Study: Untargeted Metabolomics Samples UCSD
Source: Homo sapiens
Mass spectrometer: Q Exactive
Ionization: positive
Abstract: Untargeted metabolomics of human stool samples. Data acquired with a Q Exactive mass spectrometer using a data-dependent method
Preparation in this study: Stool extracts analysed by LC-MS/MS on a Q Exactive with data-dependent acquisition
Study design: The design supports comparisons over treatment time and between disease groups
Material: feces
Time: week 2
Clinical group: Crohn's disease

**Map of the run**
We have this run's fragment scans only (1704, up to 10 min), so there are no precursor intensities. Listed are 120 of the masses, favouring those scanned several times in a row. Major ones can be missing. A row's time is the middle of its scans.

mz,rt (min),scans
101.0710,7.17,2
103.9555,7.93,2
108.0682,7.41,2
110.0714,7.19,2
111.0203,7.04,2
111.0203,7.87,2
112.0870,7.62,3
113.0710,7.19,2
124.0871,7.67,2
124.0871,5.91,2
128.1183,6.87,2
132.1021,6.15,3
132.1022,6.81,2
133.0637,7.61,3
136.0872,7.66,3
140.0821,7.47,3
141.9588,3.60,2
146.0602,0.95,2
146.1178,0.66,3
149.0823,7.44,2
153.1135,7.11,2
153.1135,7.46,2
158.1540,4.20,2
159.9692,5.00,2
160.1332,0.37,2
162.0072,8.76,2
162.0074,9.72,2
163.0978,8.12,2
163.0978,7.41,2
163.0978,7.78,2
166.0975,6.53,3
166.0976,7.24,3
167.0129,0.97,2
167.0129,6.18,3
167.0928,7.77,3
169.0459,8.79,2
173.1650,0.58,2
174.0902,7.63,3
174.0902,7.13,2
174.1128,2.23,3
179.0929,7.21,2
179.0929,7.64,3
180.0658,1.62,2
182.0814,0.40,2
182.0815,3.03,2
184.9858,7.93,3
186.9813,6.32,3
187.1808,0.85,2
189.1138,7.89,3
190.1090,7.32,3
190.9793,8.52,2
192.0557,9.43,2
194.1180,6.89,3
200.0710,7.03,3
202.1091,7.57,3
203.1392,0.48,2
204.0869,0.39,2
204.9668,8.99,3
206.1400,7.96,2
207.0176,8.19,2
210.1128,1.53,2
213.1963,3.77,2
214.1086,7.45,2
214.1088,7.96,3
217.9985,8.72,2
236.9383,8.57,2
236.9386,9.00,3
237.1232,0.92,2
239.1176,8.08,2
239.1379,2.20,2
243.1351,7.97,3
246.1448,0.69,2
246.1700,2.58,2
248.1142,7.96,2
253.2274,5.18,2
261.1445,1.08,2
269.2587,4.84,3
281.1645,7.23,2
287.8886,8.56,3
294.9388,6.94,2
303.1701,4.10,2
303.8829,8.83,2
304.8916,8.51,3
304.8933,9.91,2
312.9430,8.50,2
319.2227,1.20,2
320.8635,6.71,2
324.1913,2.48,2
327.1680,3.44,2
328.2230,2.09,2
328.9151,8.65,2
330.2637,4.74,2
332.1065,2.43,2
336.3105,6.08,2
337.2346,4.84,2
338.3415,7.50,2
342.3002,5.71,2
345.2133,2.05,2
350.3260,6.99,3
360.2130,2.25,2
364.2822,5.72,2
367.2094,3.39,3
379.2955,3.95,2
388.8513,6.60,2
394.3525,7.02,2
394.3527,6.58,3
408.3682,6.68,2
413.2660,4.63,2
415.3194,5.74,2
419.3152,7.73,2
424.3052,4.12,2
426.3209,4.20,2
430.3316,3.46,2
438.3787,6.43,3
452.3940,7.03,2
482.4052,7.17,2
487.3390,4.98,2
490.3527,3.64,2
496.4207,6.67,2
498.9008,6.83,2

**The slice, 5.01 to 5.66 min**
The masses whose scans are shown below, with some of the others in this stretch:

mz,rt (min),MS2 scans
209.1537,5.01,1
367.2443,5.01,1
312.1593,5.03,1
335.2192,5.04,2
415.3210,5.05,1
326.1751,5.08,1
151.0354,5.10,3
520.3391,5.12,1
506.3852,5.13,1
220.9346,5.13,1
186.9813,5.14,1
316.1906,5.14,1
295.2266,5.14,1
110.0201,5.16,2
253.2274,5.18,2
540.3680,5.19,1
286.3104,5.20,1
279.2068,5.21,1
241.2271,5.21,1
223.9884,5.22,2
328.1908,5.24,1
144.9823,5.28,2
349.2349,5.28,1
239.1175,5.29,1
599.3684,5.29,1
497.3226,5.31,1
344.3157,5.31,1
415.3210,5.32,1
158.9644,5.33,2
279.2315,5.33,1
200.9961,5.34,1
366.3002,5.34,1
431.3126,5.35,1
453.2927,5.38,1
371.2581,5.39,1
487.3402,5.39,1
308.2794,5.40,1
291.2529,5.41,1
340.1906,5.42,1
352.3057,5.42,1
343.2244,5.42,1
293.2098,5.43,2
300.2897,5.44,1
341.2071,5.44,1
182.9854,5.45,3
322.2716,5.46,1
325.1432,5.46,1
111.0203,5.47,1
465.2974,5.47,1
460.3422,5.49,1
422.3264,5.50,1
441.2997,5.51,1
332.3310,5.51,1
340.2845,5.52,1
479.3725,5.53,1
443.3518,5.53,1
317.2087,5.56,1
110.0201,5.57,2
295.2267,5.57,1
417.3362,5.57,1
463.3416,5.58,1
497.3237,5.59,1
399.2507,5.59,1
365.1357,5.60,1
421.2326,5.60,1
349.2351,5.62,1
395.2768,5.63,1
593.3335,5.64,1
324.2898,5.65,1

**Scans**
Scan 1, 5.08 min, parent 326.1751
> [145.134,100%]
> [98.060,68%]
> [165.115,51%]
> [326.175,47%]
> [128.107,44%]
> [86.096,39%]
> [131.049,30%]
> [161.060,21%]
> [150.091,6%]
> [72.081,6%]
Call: Composition C20H24NO3+; not identified further. (p = 0.97).
Fragment ions:
  72.081 C4H10N+
  86.096 C5H12N+
  98.060 C5H8NO+
  128.107 C7H14NO+
  131.049 C9H7O+
  150.091 C9H12NO+
  161.060 C10H9O2+
  165.115 C10H15NO+•
  326.175 precursor

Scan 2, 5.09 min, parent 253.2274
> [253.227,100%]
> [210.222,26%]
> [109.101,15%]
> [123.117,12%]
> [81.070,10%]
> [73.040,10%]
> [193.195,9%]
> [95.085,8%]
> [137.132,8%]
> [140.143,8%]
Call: Ion formula probably C15H29N2O+. (p = 0.88).
Fragment ions:
  73.040 C2H5N2O+
  81.070 C6H9+
  95.085 C7H11+
  109.101 C8H13+
  123.117 C9H15+
  137.132 C10H17+
  140.143 C9H18N+
  193.195 C14H25+ loss of CH4N2O
  210.222 C14H28N+ loss of HNCO
  253.227 precursor

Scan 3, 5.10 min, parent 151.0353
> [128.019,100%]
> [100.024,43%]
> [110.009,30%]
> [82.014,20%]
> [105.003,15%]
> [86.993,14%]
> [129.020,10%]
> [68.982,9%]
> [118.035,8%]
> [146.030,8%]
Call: Reads as magnesium adduct ion (MgC5H7N2O2+). (p = 0.79)

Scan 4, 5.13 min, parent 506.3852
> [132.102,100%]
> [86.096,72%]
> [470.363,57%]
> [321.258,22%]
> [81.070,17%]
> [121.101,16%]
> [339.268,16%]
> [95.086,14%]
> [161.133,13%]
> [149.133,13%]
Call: [M+H]+ of C30H51NO5; probably leucinodeoxycholic acid, CC(C)CC(NC(=O)CCC(C)C1CCC2C3CCC4CC(O)CCC4(C)C3CC(O)C12C)C(=O)O or a near isomer. (p = 0.71).
Fragment ions:
  81.070 C6H9+
  86.096 C5H12N+
  95.086 C7H11+
  121.101 C9H13+
  132.102 C6H14NO2+
  149.133 C11H17+
  161.133 C12H17+
  470.363 C30H48NO3+ loss of 2 H2O

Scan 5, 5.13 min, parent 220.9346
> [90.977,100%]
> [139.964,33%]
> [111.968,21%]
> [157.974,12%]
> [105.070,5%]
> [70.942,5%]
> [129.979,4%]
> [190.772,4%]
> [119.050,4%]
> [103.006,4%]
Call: Reads as inorganic or metal-containing ion. (p = 0.80)

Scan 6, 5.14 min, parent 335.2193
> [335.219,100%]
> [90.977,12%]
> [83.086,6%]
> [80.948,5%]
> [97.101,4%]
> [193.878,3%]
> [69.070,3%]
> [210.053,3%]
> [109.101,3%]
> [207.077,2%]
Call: Composition C18H32NaO4+; not identified further. This ion alone may not settle the call.

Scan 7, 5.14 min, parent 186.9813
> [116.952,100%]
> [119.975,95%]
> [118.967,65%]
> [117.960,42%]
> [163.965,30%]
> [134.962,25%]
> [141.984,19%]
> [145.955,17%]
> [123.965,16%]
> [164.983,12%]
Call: Reads as inorganic or metal-containing ion. (p = 0.80)

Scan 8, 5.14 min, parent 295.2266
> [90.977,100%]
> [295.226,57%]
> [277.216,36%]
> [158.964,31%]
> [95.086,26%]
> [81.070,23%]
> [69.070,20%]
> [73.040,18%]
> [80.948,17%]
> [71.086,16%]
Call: C18H31O3+; most likely C18H30O3 as [M+H]+. No structure assigned. (p = 0.80).
Fragment ions:
  69.070 C5H9+
  71.086 C5H11+
  81.070 C6H9+
  95.086 C7H11+
  277.216 C18H29O2+ loss of H2O
  295.226 precursor

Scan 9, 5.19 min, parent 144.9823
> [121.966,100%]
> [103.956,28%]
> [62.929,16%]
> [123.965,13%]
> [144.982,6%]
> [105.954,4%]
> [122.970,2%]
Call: Reads as inorganic or metal-containing ion. (p = 0.80)

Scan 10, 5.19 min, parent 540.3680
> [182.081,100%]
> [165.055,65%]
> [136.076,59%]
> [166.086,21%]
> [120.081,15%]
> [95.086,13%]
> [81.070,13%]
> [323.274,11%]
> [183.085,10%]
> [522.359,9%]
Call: [M+H]+ of C33H49NO5; a weak lead is tyrosinolithocholic acid, CC(CCC(=O)NC(Cc1ccc(O)cc1)C(=O)O)C1CCC2C3CCC4CC(O)CCC4(C)C3CCC12C or something close to it. (p = 0.52).
Fragment ions:
  81.070 C6H9+
  95.086 C7H11+
  120.081 C8H10N+
  136.076 C8H10NO+
  165.055 C9H9O3+
  166.086 C9H12NO2+
  182.081 C9H12NO3+
  323.274 C24H35+
  522.359 C33H48NO4+ loss of H2O
Possible structures for C33H49NO5 [M+H]+ (probability):
  tyrosinolithocholic acid, CC(CCC(=O)NC(Cc1ccc(O)cc1)C(=O)O)C1CCC2C3CCC4CC(O)CCC4(C)C3CCC12C: 0.32
  CC(CCC(=O)NC(Cc1ccc(O)cc1)C(=O)O)C1CCC2C3C(O)CC4CCCCC4(C)C3CCC12C (in silico): 0.04
  something else: 0.64

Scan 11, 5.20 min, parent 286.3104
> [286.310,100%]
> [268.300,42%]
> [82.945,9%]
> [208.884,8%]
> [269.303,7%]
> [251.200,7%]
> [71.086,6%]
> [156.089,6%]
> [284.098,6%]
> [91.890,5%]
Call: A weak lead: SPB 18:0;O, C18H39NO, [M+H]+. (p = 0.66).
Fragment ions:
  71.086 C5H11+
  268.300 C18H38N+ loss of H2O
  286.310 precursor

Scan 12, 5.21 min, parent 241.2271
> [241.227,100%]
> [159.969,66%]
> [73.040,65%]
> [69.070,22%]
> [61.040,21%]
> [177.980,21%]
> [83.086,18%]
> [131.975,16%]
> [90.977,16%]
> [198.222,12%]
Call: C14H29N2O+; most likely C14H28N2O as [M+H]+. No structure assigned. (p = 0.84).
Fragment ions:
  69.070 C5H9+
  73.040 C2H5N2O+
  83.086 C6H11+
  198.222 C13H28N+ loss of HNCO
  241.227 precursor
Possible structures for C14H28N2O [M+H]+ (probability):
  5,5-dipentyl-1,3-diazinan-2-one, CCCCCC1(CCCCC)CNC(=O)NC1: 0.08
  4-undecylimidazolidin-2-one, CCCCCCCCCCCC1CNC(=O)N1: 0.08
  something else: 0.84

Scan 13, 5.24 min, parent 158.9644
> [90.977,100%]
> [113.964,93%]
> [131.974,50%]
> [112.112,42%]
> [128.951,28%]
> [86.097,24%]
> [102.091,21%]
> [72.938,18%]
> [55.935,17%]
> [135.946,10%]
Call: Reads as salt cluster ion. (p = 0.80)

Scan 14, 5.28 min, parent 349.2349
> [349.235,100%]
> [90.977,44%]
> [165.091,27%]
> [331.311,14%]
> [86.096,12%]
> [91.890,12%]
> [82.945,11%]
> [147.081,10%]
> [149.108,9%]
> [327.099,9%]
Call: Low-mass fragments fit 149.108 C9H13N2+, 86.096 C5H12N+. Possible markers: 86.096 (leucine or isoleucine immonium).

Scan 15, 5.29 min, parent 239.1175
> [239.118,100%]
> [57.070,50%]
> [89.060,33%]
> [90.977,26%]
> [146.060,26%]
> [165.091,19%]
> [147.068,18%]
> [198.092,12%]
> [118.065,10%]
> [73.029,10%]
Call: Ion formula probably C15H15N2O+. The call may need more than this one scan. (p = 0.84).
Fragment ions:
  57.070 C4H9+
  118.065 C8H8N+
  146.060 C9H8NO+ loss of C6H7N
  147.068 C9H9NO+•
  198.092 C13H12NO+ loss of C2H3N
  239.118 precursor

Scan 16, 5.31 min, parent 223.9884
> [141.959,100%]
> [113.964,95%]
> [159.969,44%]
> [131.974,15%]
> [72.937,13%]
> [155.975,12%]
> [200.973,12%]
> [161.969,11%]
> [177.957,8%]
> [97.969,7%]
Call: Reads as inorganic or metal-containing ion. (p = 0.80)

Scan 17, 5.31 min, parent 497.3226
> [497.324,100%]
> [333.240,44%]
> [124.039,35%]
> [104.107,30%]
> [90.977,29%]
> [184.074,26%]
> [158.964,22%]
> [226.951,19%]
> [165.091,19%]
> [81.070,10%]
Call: Low-mass fragments fit 124.039 C6H6NO2+, 104.107 C5H14NO+, 81.070 C6H9+. Possible markers: 104.107 (choline).

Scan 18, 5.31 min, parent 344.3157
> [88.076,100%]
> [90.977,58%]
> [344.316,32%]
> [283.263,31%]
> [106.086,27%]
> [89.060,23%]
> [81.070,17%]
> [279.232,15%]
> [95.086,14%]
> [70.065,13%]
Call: [M+H]+ of C20H41NO3; a weak lead is N,N-bis(2-hydroxyethyl)hexadecanamide, CCCCCCCCCCCCCCCC(=O)N(CCO)CCO or something close to it. A better scan would help confirm this. (p = 0.52).
Fragment ions:
  70.065 C4H8N+
  81.070 C6H9+
  88.076 C4H10NO+
  95.086 C7H11+
  106.086 C4H12NO2+
  283.263 C18H35O2+ loss of C2H7NO
  344.316 precursor

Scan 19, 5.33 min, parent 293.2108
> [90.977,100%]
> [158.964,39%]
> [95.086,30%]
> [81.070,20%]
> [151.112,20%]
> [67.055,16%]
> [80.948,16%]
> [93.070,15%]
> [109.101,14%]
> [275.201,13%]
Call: Composition C18H29O3+; not identified further. (p = 1.00).
Fragment ions:
  67.055 C5H7+
  81.070 C6H9+
  93.070 C7H9+
  95.086 C7H11+
  109.101 C8H13+
  151.112 C10H15O+
  275.201 C18H27O2+ loss of H2O

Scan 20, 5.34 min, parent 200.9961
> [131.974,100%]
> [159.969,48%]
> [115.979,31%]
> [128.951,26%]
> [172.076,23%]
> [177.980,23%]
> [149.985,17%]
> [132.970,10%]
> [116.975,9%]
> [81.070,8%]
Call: Reads as inorganic or metal-containing ion. (p = 0.80)

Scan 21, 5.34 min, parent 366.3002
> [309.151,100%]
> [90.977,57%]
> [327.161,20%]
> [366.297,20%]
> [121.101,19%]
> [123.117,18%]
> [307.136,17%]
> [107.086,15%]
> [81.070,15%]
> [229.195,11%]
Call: Ion formula probably C22H40NO3+. Some main peaks are unassigned, so the spectrum may be mixed.

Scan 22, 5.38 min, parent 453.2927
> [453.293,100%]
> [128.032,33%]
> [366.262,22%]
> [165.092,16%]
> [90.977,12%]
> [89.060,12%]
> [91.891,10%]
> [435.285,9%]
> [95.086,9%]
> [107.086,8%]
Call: Ion formula probably C22H42N2NaO6+. A better scan would help confirm this. (p = 0.77).
Fragment ions:
  95.086 C7H11+
  107.086 C8H11+
  128.032 C3H7NNaO3+
  165.092 C10H13O2+
  366.262 C19H37NNaO4+ loss of C3H5NO2
  435.285 C22H40N2NaO5+ loss of H2O
  453.293 precursor

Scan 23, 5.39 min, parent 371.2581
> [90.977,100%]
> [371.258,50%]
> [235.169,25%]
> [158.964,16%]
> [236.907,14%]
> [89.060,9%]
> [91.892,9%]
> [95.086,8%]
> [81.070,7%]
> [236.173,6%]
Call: Ion formula probably C24H35O3+. A better scan would help confirm this. Some main peaks are unassigned, so the spectrum may be mixed.

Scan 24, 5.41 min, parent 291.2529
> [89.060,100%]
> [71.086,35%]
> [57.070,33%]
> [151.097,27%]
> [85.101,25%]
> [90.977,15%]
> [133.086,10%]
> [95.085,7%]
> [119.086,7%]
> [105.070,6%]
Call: [M+H]+ of C16H34O4; probably 2-[2-(2-decoxyethoxy)ethoxy]ethanol, CCCCCCCCCCOCCOCCOCCO or a near isomer. (p = 0.73). Likely class: Organooxygen compounds.
Fragment ions:
  57.070 C4H9+
  71.086 C5H11+
  85.101 C6H13+
  95.085 C7H11+
  105.070 C8H9+
  119.086 C9H11+
  151.097 C6H15O4+

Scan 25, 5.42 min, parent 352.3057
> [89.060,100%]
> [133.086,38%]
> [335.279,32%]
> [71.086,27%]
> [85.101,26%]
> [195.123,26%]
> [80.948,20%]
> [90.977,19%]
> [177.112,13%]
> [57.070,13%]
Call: [M+NH4]+ of C18H38O5; a weak lead is 2-[2-[2-(2-decoxyethoxy)ethoxy]ethoxy]ethanol, CCCCCCCCCCOCCOCCOCCOCCO or something close to it. (p = 0.60).
Fragment ions:
  57.070 C4H9+
  71.086 C5H11+
  85.101 C6H13+
  195.123 C8H19O5+
  335.279 C18H39O5+ loss of NH3

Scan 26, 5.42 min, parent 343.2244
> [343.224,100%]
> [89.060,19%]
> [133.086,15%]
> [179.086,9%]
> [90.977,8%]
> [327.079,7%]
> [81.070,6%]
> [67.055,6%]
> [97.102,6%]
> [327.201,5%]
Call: Ion formula probably C20H32NaO3+.

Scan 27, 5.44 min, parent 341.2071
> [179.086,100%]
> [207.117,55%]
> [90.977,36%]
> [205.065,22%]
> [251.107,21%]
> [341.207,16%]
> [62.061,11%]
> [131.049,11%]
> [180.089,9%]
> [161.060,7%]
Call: Low-mass fragments fit 62.061 C2H8NO+.

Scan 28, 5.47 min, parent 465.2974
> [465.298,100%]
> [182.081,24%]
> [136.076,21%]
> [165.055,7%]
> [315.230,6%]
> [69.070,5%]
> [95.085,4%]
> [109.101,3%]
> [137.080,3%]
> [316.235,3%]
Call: Ion formula probably C28H42NaO4+. This ion alone may not settle the call.

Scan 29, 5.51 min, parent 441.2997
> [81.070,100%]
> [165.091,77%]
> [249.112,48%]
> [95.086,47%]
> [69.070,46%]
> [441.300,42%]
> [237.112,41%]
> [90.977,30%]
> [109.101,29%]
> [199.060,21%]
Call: C28H41O4+; most likely C28H40O4 as [M+H]+. No structure assigned. (p = 0.87).
Fragment ions:
  69.070 C5H9+
  81.070 C6H9+
  95.086 C7H11+
  109.101 C8H13+
  165.091 C10H13O2+
  237.112 C13H17O4+
  249.112 C14H17O4+
  441.300 precursor
Possible structures for C28H40O4 [M+H]+ (probability):
  CC(C)=CCCC(C)=CCC1(CC=C(C)C)C(=O)C(CC=C(C)C)=C(O)C(C(=O)O)=C1C: 0.05
  CC(=O)C1=C(O)C2(CC=C(C)C)CC(CC=C(C)C)C(C)(C)C(CC=C(C)C)(C1=O)C2=O: 0.04
  CC(C)=CCC(=O)C1=C(O)C2(C)CC(CC=C(C)C)C(C)(C)C(CC=C(C)C)(C1=O)C2=O: 0.04
  CC(=O)c1c(O)cc(OCC=C(C)CCC=C(C)C)c(CC=C(C)CCC=C(C)C)c1O: 0.03
  something else: 0.84

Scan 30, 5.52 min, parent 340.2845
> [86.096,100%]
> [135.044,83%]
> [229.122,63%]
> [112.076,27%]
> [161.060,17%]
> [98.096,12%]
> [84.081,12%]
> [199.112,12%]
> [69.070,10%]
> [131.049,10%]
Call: C20H38NO3+; most likely C20H37NO3 as [M+H]+. No structure assigned. (p = 0.92).
Fragment ions:
  69.070 C5H9+
  84.081 C5H10N+
  86.096 C5H12N+
  98.096 C6H12N+
  112.076 C6H10NO+
  131.049 C9H7O+
  135.044 C8H7O2+

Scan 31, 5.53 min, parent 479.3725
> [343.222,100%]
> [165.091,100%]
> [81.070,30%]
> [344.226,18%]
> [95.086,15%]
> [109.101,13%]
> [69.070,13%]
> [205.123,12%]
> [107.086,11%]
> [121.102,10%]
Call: C29H51O5+; most likely C29H50O5 as [M+H]+. No structure assigned. (p = 0.94).
Fragment ions:
  69.070 C5H9+
  81.070 C6H9+
  95.086 C7H11+
  107.086 C8H11+
  109.101 C8H13+
  121.102 C9H13+
  165.091 C10H13O2+
  205.123 C13H17O2+
Possible structures for C29H50O5 [M+H]+ (probability):
  Cc1c(C)c2c(c(C)c1O)CCC(C)(CCCC(C)CCCC(C)(O)CCC(O)C(C)(C)O)O2: 0.28
  Cc1c(C)c2c(c(C)c1O)CCC(C)(CCCC(CO)CCCC(CO)CCCC(C)CO)O2: 0.08
  CCC(O)C(O)CCC(C)(O)CCCC(C)CCCC1(C)CCc2c(C)c(O)c(C)c(C)c2O1: 0.07
  something else: 0.57

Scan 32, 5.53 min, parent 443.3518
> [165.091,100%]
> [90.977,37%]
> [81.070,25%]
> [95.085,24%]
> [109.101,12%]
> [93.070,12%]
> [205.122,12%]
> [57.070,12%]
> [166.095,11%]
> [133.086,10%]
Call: C29H47O3+; most likely C29H46O3 as [M+H]+. No structure assigned. (p = 0.78).
Fragment ions:
  57.070 C4H9+
  81.070 C6H9+
  93.070 C7H9+
  95.085 C7H11+
  109.101 C8H13+
  165.091 C10H13O2+
  205.122 C13H17O2+
Possible structures for C29H46O3 [M+H]+ (probability):
  CC(C)=CCCC(C)=CCCC(C)=CCCC(C)(O)CCc1c(C)c(O)c(C)c(C)c1O: 0.17
  CC(C)=CCCC(C)=CCCC(C)=CCCC(C)(O)CCc1c(C)c(C)c(O)c(O)c1C: 0.05
  something else: 0.78

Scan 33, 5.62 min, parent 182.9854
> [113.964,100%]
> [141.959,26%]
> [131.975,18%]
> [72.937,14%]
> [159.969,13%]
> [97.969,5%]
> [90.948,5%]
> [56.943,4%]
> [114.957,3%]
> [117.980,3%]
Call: Reads as inorganic or metal-containing ion. (p = 0.80)

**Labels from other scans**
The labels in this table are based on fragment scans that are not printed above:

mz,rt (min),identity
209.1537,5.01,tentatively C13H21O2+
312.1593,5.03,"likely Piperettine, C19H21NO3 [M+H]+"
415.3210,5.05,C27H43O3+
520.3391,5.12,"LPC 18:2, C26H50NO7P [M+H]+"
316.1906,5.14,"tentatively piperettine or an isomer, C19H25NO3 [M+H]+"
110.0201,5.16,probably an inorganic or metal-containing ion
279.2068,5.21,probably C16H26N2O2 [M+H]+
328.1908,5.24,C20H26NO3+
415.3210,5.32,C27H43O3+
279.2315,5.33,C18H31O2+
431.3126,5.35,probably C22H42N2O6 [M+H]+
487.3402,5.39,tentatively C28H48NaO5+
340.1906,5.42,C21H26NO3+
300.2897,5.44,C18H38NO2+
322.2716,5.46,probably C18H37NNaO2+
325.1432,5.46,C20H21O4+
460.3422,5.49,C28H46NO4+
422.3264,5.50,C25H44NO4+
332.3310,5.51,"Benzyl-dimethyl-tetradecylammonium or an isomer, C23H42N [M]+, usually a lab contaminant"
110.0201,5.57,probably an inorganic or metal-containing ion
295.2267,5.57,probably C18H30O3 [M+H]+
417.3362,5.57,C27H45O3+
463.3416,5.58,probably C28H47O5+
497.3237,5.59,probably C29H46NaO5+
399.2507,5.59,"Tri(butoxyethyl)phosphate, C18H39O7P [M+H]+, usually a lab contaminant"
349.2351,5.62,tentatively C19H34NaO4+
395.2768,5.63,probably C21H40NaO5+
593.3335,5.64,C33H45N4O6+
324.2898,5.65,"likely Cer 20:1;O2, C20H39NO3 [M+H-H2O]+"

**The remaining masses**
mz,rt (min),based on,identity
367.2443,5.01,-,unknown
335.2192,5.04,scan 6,probably C18H32NaO4+
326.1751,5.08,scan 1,C20H24NO3+
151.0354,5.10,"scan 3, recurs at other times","probably a magnesium adduct ion (perhaps background, or a peak's tail)"
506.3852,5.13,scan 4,"likely leucinodeoxycholic acid or an isomer, C30H51NO5 [M+H]+"
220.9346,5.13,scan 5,probably an inorganic or metal-containing ion
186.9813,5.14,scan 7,probably an inorganic or metal-containing ion
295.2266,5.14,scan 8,probably C18H30O3 [M+H]+
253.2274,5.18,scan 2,tentatively C15H29N2O+
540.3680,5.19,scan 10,"tentatively tyrosinolithocholic acid or an isomer, C33H49NO5 [M+H]+"
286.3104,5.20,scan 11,"tentatively SPB 18:0;O, C18H39NO [M+H]+"
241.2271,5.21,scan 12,probably C14H28N2O [M+H]+
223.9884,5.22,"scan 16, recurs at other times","probably an inorganic or metal-containing ion (perhaps background, or a peak's tail)"
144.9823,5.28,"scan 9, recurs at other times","probably an inorganic or metal-containing ion (perhaps background, or a peak's tail)"
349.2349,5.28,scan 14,unknown
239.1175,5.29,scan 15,tentatively C15H15N2O+
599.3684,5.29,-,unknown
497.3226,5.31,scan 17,unknown
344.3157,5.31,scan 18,"tentatively N,N-bis(2-hydroxyethyl)hexadecanamide or an isomer, C20H41NO3 [M+H]+, usually a lab contaminant"
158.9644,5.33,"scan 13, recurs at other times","probably a salt cluster ion (perhaps background, or a peak's tail)"
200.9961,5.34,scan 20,probably an inorganic or metal-containing ion
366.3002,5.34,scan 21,tentatively C22H40NO3+ (the spectrum may be mixed)
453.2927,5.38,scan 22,tentatively C22H42N2NaO6+
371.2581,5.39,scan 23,tentatively C24H35O3+ (the spectrum may be mixed)
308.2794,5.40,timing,"probably [M+NH4]+ of the molecule that gives 291.2529 (likely 2-[2-(2-decoxyethoxy)ethoxy]ethanol or an isomer), usually a lab contaminant"
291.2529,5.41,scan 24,"likely 2-[2-(2-decoxyethoxy)ethoxy]ethanol or an isomer, C16H34O4 [M+H]+, usually a lab contaminant"
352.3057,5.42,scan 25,"tentatively 2-[2-[2-(2-decoxyethoxy)ethoxy]ethoxy]ethanol or an isomer, C18H38O5 [M+NH4]+, usually a lab contaminant"
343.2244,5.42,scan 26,tentatively C20H32NaO3+
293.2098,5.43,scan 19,C18H29O3+
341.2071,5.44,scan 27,unknown
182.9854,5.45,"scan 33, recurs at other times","probably an inorganic or metal-containing ion (perhaps background, or a peak's tail)"
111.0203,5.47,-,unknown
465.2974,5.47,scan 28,tentatively C28H42NaO4+
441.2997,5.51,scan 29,probably C28H40O4 [M+H]+
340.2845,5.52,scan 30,probably C20H37NO3 [M+H]+
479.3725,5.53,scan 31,probably C29H50O5 [M+H]+
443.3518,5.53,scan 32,probably C29H46O3 [M+H]+
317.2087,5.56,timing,probably [M+Na]+ of the molecule that gives 295.2267 (C18H30O3)
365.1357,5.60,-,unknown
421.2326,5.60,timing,"probably [M+Na]+ of the molecule that gives 399.2507 (Tri(butoxyethyl)phosphate), usually a lab contaminant"

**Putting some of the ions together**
- At 5.41 min, 2 masses probably come from one molecule, likely 2-[2-(2-decoxyethoxy)ethoxy]ethanol or an isomer (C16H34O4), usually a lab contaminant: 291.2529 [M+H]+ and 308.2794 [M+NH4]+.
- At 5.57 min, 2 masses probably come from one molecule, C18H30O3: 295.2267 [M+H]+ and 317.2087 [M+Na]+.
- At 5.59 min, 2 masses probably come from one molecule, Tri(butoxyethyl)phosphate (C18H39O7P), usually a lab contaminant: 399.2507 [M+H]+ and 421.2326 [M+Na]+.